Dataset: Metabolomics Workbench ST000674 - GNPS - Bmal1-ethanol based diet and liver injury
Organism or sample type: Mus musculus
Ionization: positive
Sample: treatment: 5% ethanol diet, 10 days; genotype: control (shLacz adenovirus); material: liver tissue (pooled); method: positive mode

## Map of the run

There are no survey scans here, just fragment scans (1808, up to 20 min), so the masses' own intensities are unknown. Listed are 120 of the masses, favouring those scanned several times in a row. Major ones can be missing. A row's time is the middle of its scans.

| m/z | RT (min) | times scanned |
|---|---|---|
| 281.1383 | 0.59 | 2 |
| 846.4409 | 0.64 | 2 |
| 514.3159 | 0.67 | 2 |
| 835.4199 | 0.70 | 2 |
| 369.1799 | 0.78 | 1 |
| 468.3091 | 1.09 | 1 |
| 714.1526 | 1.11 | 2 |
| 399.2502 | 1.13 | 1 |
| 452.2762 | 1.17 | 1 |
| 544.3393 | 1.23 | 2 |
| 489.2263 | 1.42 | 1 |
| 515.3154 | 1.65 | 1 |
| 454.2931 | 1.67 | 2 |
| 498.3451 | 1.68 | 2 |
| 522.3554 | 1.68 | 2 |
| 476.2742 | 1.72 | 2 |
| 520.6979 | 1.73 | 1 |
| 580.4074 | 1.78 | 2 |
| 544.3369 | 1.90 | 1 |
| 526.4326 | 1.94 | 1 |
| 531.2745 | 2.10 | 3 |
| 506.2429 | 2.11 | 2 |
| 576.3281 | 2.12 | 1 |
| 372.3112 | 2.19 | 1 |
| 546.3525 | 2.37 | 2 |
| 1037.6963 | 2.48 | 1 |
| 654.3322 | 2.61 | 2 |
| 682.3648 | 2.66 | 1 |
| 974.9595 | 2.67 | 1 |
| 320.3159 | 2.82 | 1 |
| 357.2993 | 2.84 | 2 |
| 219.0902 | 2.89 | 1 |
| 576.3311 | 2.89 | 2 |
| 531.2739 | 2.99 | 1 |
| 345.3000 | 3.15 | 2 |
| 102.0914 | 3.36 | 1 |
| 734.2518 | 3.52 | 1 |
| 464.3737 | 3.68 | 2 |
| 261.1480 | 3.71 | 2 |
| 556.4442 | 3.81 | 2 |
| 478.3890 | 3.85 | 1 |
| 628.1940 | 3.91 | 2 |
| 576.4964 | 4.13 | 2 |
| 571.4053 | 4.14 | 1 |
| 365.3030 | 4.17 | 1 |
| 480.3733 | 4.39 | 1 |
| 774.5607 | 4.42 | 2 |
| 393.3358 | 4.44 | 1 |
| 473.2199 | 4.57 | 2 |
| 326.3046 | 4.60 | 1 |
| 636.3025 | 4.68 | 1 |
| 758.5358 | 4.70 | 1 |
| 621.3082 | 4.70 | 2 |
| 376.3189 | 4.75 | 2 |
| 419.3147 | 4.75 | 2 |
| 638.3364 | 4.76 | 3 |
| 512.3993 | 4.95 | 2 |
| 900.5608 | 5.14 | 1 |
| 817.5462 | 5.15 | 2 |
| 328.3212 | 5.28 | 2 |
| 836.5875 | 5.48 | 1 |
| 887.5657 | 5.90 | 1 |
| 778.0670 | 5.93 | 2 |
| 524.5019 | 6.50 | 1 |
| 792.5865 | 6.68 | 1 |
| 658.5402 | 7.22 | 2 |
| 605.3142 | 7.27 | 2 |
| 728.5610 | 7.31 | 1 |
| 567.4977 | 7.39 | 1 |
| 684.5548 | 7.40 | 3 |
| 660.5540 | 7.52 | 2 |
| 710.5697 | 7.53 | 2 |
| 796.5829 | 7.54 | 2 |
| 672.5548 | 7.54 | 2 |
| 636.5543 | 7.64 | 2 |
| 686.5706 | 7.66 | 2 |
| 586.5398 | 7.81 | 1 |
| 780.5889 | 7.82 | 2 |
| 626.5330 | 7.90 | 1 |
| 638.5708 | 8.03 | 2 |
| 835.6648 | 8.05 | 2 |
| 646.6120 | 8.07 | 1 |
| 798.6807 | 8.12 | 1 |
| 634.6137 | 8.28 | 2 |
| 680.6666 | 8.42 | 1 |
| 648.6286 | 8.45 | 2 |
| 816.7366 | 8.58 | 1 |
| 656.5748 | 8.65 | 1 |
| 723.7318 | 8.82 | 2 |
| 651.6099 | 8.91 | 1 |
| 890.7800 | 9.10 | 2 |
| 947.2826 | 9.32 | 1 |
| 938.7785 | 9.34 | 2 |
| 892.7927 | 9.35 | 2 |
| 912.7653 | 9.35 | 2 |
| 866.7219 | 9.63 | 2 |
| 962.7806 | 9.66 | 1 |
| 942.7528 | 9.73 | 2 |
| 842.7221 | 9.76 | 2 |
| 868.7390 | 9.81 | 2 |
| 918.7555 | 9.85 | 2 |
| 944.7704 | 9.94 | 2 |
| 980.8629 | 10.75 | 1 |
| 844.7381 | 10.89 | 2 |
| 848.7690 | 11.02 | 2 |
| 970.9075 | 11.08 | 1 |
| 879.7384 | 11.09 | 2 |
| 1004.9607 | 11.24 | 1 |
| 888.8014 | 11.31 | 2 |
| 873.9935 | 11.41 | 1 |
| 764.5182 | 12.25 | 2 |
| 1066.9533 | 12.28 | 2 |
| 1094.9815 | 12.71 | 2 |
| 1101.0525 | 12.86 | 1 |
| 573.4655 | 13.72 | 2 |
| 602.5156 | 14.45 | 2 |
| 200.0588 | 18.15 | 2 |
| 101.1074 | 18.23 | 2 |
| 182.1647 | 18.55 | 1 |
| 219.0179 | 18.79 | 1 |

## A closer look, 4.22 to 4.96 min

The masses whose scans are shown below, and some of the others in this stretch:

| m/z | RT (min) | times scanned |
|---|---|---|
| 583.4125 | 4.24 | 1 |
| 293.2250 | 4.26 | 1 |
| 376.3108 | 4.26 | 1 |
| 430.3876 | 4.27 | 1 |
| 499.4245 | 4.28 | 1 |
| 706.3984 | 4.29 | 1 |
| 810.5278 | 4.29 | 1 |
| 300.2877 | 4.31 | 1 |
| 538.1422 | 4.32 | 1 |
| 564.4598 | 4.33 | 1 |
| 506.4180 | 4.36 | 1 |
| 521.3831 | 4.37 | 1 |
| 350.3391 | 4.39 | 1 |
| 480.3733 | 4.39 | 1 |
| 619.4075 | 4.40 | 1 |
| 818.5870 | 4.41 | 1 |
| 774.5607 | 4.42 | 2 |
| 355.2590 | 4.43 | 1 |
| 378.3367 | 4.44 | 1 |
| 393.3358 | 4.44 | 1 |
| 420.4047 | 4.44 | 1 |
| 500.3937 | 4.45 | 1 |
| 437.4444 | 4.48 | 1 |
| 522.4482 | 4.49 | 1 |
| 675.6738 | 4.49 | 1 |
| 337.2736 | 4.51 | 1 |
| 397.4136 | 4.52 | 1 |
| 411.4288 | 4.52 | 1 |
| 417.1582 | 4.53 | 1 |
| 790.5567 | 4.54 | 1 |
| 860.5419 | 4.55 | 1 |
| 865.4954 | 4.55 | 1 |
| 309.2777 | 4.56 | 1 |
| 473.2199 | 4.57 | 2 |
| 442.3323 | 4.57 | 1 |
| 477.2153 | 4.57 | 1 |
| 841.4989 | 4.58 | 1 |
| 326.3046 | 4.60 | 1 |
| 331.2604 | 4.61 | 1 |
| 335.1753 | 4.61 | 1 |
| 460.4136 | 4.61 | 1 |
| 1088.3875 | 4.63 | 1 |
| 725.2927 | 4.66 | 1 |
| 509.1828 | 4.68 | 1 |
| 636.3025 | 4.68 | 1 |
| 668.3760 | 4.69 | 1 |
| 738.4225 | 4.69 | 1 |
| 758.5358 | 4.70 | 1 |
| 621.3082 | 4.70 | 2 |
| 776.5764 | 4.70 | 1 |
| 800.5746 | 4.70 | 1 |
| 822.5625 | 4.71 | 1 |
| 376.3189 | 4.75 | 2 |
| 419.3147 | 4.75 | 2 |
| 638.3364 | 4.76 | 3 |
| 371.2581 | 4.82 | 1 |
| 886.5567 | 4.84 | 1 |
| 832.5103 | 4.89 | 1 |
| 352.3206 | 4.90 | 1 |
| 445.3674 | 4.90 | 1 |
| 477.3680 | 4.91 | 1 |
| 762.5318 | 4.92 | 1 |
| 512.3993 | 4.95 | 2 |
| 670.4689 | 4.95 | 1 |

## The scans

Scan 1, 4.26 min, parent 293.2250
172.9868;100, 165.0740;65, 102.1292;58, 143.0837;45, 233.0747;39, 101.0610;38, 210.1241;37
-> Tentative composition C22H29+. Another ion of the same compound would help confirm this.

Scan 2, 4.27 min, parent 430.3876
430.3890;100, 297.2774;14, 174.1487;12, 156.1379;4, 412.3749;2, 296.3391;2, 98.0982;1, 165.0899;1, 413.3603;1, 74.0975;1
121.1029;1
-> Likely formula C25H51NO4 ([M+H]+, ion C25H52NO4+). (p = 0.97).
Ranked candidates for C25H51NO4 [M+H]+:
CCCCCCCCCCCCCCCC(=O)OC(C)CN(CC(C)O)CC(C)O (in silico), p=0.17
other, p=0.83
Peak formulas, by exact mass:
m/z 74.0975 C4H12N+
m/z 156.1379 C9H18NO+
m/z 174.1487 C9H20NO2+
m/z 297.2774 C19H37O2+
m/z 430.3890 precursor

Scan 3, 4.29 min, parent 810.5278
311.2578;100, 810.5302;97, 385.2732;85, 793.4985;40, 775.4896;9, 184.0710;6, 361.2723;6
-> Likely formula C44H73O10P ([M+NH4]+, ion C44H77NO10P+). (p = 0.98).
Peak formulas, by exact mass:
m/z 311.2578 C19H35O3+
m/z 361.2723 C23H37O3+
m/z 775.4896 C44H72O9P+
m/z 793.4985 C44H74O10P+
m/z 810.5302 precursor

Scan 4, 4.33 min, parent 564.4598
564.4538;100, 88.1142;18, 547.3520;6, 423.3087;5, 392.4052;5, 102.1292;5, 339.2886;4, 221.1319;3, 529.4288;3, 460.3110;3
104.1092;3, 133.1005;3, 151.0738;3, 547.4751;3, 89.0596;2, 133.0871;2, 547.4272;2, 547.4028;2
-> Small ions: 133.0871 C6H13O3+, 89.0596 C4H9O2+.

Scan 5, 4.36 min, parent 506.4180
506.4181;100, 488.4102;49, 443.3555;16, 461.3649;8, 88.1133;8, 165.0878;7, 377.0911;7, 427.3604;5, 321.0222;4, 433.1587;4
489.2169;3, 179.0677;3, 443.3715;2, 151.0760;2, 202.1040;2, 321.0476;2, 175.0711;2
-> Neutral losses: H2O to 488.4102. Candidate ion formulas, none certain: C31H56NO4+, score 0.92. The first would be C31H55NO4 as [M+H]+. Under C31H56NO4+: peaks explained: 488.4102 C31H54NO3+, 461.3649 C29H49O4+, 443.3555 C29H47O3+, 427.3604 C29H47O2+, 151.0760 C9H11O2+, 88.1133 C5H14N+.

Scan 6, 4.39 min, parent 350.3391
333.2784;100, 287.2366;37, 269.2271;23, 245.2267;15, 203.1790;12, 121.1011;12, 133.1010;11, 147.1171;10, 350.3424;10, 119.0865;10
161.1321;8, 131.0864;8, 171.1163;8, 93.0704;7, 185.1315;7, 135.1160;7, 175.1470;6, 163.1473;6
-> Small ions: 147.1171 C11H15+, 133.1010 C10H13+, 131.0864 C10H11+, 121.1011 C9H13+, 119.0865 C9H11+, 93.0704 C7H9+.

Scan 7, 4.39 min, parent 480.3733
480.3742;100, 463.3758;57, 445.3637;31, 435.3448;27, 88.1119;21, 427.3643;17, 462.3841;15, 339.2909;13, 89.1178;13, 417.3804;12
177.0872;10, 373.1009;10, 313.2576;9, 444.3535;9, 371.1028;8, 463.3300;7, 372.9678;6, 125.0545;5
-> Neutral losses: 2 H2O to 444.3535. Small ions: 88.1119 C5H14N+.

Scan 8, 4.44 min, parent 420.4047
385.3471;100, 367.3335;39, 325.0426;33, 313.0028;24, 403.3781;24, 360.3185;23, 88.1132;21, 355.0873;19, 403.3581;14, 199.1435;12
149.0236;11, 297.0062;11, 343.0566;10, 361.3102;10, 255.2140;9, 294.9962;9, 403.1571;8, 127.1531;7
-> Neutral losses: NH3 to 403.3781. Small ions: 88.1132 C5H14N+.

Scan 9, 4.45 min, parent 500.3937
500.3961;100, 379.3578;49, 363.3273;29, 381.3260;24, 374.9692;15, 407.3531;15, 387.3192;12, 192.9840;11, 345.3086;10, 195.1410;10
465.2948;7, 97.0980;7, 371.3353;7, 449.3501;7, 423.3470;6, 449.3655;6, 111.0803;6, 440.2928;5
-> Tentative composition C28H54NO6+. (p = 0.54).
Peak formulas, by exact mass:
m/z 111.0803 C7H11O+
m/z 363.3273 C24H43O2+
m/z 379.3578 C25H47O2+
m/z 407.3531 C26H47O3+
m/z 423.3470 C26H47O4+
m/z 449.3501 C27H47NO4+•
m/z 500.3961 precursor

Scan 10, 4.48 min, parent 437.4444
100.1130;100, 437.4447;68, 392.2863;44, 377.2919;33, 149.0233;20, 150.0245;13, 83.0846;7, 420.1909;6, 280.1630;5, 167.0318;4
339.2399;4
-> Tentative composition C28H57N2O+. This scan alone may not settle the call.

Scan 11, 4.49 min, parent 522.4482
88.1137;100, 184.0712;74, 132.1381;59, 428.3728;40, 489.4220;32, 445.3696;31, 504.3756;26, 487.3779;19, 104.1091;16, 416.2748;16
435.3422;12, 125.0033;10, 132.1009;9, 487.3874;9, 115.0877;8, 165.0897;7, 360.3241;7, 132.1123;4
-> Small ions: 132.1381 C7H18NO+, 115.0877 C5H11N2O+.

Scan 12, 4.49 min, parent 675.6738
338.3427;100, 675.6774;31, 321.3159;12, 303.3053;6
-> The ion is C44H87N2O2+. (p = 0.98).
Peak formulas, by exact mass:
m/z 303.3053 C22H39+
m/z 321.3159 C22H41O+
m/z 338.3427 C22H44NO+
m/z 675.6774 precursor

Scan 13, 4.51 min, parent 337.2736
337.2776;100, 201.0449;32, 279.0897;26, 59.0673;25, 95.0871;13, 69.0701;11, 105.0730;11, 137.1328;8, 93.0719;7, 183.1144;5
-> Small ions: 137.1328 C10H17+, 69.0701 C5H9+.

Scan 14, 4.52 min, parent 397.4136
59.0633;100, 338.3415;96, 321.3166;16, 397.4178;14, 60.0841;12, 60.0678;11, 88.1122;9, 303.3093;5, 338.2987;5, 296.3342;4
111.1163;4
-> Likely formula C25H53N2O ([M]+, ion C25H53N2O+).

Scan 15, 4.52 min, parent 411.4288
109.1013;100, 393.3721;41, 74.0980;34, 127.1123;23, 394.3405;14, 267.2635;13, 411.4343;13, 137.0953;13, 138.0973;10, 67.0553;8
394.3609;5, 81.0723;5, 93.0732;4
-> Tentative composition C26H55N2O+.

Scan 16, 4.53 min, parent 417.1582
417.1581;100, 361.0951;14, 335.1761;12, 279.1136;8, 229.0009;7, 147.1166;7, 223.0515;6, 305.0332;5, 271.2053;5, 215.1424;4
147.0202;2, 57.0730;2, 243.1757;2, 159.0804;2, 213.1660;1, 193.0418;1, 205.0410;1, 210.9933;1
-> Tentatively CC(C)(C)c1ccc(OP2OCC3(COP(O)OC3)CO2)c(C(C)(C)C)c1 or a related isomer (C19H30O6P2, [M+H]+). (p = 0.52).
Ranked candidates for C19H30O6P2 [M+H]+:
CC(C)(C)c1ccc(OP2OCC3(COP(O)OC3)CO2)c(C(C)(C)C)c1, p=0.30
other, p=0.70
Peak formulas, by exact mass:
m/z 147.0202 C5H8O3P+
m/z 147.1166 C11H15+
m/z 159.0804 C11H11O+
m/z 210.9933 C5H9O5P2+
m/z 215.1424 C15H19O+
m/z 243.1757 C17H23O+
m/z 305.0332 C11H15O6P2+
m/z 335.1761 C19H28O3P+
m/z 361.0951 C15H23O6P2+
m/z 417.1581 precursor

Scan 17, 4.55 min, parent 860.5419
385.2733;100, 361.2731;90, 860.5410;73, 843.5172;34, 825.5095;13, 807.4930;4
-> Tentative composition C48H79NO10P+.
Peak formulas, by exact mass:
m/z 361.2731 C23H37O3+
m/z 807.4930 C48H72O8P+
m/z 825.5095 C48H74O9P+
m/z 843.5172 C48H76O10P+
m/z 860.5410 precursor

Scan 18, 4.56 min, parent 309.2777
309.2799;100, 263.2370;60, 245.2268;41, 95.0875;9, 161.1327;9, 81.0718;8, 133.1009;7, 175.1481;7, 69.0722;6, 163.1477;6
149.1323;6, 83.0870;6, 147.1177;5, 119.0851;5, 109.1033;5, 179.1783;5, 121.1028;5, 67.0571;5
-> Likely formula C20H36O2 ([M+H]+, ion C20H37O2+). (p = 0.95).
Peak formulas, by exact mass:
m/z 119.0851 C9H11+
m/z 133.1009 C10H13+
m/z 147.1177 C11H15+
m/z 149.1323 C11H17+
m/z 161.1327 C12H17+
m/z 163.1477 C12H19+
m/z 245.2268 C18H29+
m/z 263.2370 C18H31O+
m/z 309.2799 precursor

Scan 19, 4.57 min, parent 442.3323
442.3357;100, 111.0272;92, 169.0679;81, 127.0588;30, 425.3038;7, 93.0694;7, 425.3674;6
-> Small ions: 93.0694 C7H9+.

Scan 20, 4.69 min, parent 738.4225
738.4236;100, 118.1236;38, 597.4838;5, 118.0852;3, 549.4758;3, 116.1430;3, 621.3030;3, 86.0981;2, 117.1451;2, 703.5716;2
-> Small ions: 118.1236 C6H16NO+, 116.1430 C7H18N+.

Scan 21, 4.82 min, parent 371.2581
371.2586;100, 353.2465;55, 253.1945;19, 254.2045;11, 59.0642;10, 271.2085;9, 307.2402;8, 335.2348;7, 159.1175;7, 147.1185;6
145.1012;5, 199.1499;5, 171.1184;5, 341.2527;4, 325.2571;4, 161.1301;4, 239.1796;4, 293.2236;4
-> Tentatively 3alpha,6beta,7beta-Trihydroxy-5beta-chol-22-en-24-oic Acid, CC(C=CC(=O)O)C1CCC2C3C(O)C(O)C4CC(O)CCC4(C)C3CCC12C or a related isomer (C24H38O5, [M+H-2H2O]+). (p = 0.50).
Ranked candidates:
3alpha,6beta,7beta-Trihydroxy-5beta-chol-22-en-24-oic Acid, CC(C=CC(=O)O)C1CCC2C3C(O)C(O)C4CC(O)CCC4(C)C3CCC12C as [M+H-2H2O]+, p=0.23
3beta-Hydroxychola-5,16,22-trien-24-oic Acid, CC(C=CC(=O)O)C1=CCC2C3CC=C4CC(O)CCC4(C)C3CCC12C as [M+H]+, p=0.03
other, p=0.74
Peak formulas, by exact mass:
m/z 145.1012 C11H13+
m/z 159.1175 C12H15+
m/z 171.1184 C13H15+
m/z 199.1499 C15H19+
m/z 239.1796 C18H23+
m/z 253.1945 C19H25+
m/z 254.2045 C19H26+•
m/z 353.2465 C24H33O2+
m/z 371.2586 precursor

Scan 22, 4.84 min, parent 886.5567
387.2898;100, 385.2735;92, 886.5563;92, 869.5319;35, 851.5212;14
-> Likely formula C50H77O10P ([M+NH4]+, ion C50H81NO10P+). (p = 0.98).
Peak formulas, by exact mass:
m/z 387.2898 C25H39O3+
m/z 851.5212 C50H76O9P+
m/z 869.5319 C50H78O10P+
m/z 886.5563 precursor

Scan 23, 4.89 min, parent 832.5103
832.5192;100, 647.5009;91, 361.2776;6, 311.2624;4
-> Level 3: PS 40:8 | C46H74NO10P | [M+H]+.

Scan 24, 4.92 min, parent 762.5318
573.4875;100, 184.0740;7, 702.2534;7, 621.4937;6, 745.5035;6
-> Likely formula C40H73O10P ([M+NH4]+, ion C40H77NO10P+). (p = 0.95).
Peak formulas, by exact mass:
m/z 184.0740 C5H15NO4P+
m/z 573.4875 C37H65O4+
m/z 745.5035 C40H74O10P+

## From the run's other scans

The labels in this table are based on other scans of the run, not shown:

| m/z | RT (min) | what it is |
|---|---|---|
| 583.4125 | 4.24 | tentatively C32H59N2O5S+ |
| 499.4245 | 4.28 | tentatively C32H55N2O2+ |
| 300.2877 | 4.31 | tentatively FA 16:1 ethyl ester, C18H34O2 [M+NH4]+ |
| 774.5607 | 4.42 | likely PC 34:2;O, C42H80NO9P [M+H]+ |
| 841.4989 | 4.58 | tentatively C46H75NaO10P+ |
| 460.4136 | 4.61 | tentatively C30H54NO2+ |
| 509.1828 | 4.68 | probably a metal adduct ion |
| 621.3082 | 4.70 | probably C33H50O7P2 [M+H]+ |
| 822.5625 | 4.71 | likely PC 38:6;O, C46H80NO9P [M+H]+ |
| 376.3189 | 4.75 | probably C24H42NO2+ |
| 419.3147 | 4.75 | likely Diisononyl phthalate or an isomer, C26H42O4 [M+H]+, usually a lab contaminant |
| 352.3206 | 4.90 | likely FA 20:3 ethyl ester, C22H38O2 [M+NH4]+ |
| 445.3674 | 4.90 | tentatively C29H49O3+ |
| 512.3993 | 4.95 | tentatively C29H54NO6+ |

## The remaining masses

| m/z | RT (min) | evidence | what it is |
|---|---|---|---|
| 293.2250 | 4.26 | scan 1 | tentatively C22H29+ |
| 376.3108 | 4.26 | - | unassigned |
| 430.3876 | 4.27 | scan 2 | probably C25H51NO4 [M+H]+ |
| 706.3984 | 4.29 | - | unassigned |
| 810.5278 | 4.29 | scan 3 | probably C44H73O10P [M+NH4]+ |
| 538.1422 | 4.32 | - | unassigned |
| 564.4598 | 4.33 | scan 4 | unassigned |
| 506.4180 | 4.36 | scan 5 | unassigned |
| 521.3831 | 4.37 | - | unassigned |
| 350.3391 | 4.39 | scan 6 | unassigned |
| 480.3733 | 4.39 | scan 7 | unassigned |
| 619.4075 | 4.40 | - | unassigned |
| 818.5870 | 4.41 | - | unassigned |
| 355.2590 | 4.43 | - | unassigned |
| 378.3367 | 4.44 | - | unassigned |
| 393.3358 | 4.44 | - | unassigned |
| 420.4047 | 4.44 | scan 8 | unassigned |
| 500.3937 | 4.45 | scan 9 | tentatively C28H54NO6+ |
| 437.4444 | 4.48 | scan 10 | tentatively C28H57N2O+ |
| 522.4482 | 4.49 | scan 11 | unassigned |
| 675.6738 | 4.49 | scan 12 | C44H87N2O2+ |
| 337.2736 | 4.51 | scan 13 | unassigned |
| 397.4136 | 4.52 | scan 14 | probably C25H53N2O [M]+ |
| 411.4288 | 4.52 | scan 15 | tentatively C26H55N2O+ |
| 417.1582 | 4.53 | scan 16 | tentatively CC(C)(C)c1ccc(OP2OCC3(COP(O)OC3)CO2)c(C(C)(C)C)c1 or an isomer, C19H30O6P2 [M+H]+, usually a lab contaminant |
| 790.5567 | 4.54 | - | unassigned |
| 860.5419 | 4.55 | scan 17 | tentatively C48H79NO10P+ |
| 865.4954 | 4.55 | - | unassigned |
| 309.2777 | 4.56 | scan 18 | probably C20H36O2 [M+H]+ |
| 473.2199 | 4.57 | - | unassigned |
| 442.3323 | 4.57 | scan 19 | unassigned |
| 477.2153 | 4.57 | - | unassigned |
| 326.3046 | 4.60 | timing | probably [M+NH4]+ of the molecule that gives 309.2777 (C20H36O2) |
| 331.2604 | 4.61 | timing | probably [M+Na]+ of the molecule that gives 309.2777 (C20H36O2) |
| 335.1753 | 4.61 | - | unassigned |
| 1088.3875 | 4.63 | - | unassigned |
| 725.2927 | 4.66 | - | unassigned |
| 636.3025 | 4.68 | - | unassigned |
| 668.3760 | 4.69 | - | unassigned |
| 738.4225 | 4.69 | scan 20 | unassigned |
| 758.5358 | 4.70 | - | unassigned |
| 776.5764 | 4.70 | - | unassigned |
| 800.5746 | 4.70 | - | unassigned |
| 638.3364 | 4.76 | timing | probably [M+NH4]+ of the molecule that gives 621.3082 (C33H50O7P2) |
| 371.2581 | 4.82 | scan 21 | tentatively 3alpha,6beta,7beta-Trihydroxy-5beta-chol-22-en-24-oic Acid or an isomer, C24H38O5 [M+H-2H2O]+ |
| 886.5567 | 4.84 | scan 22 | probably C50H77O10P [M+NH4]+ |
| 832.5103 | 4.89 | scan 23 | PS 40:8, C46H74NO10P [M+H]+ |
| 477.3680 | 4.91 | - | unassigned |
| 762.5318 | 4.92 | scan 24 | probably C40H73O10P [M+NH4]+ |
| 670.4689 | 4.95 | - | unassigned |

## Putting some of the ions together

- At 4.56 min, 3 masses probably come from one molecule, C20H36O2: 309.2777 [M+H]+, 331.2604 [M+Na]+ and 326.3046 [M+NH4]+.
- At 4.70 min, 2 masses probably come from one molecule, C33H50O7P2: 621.3082 [M+H]+ and 638.3364 [M+NH4]+.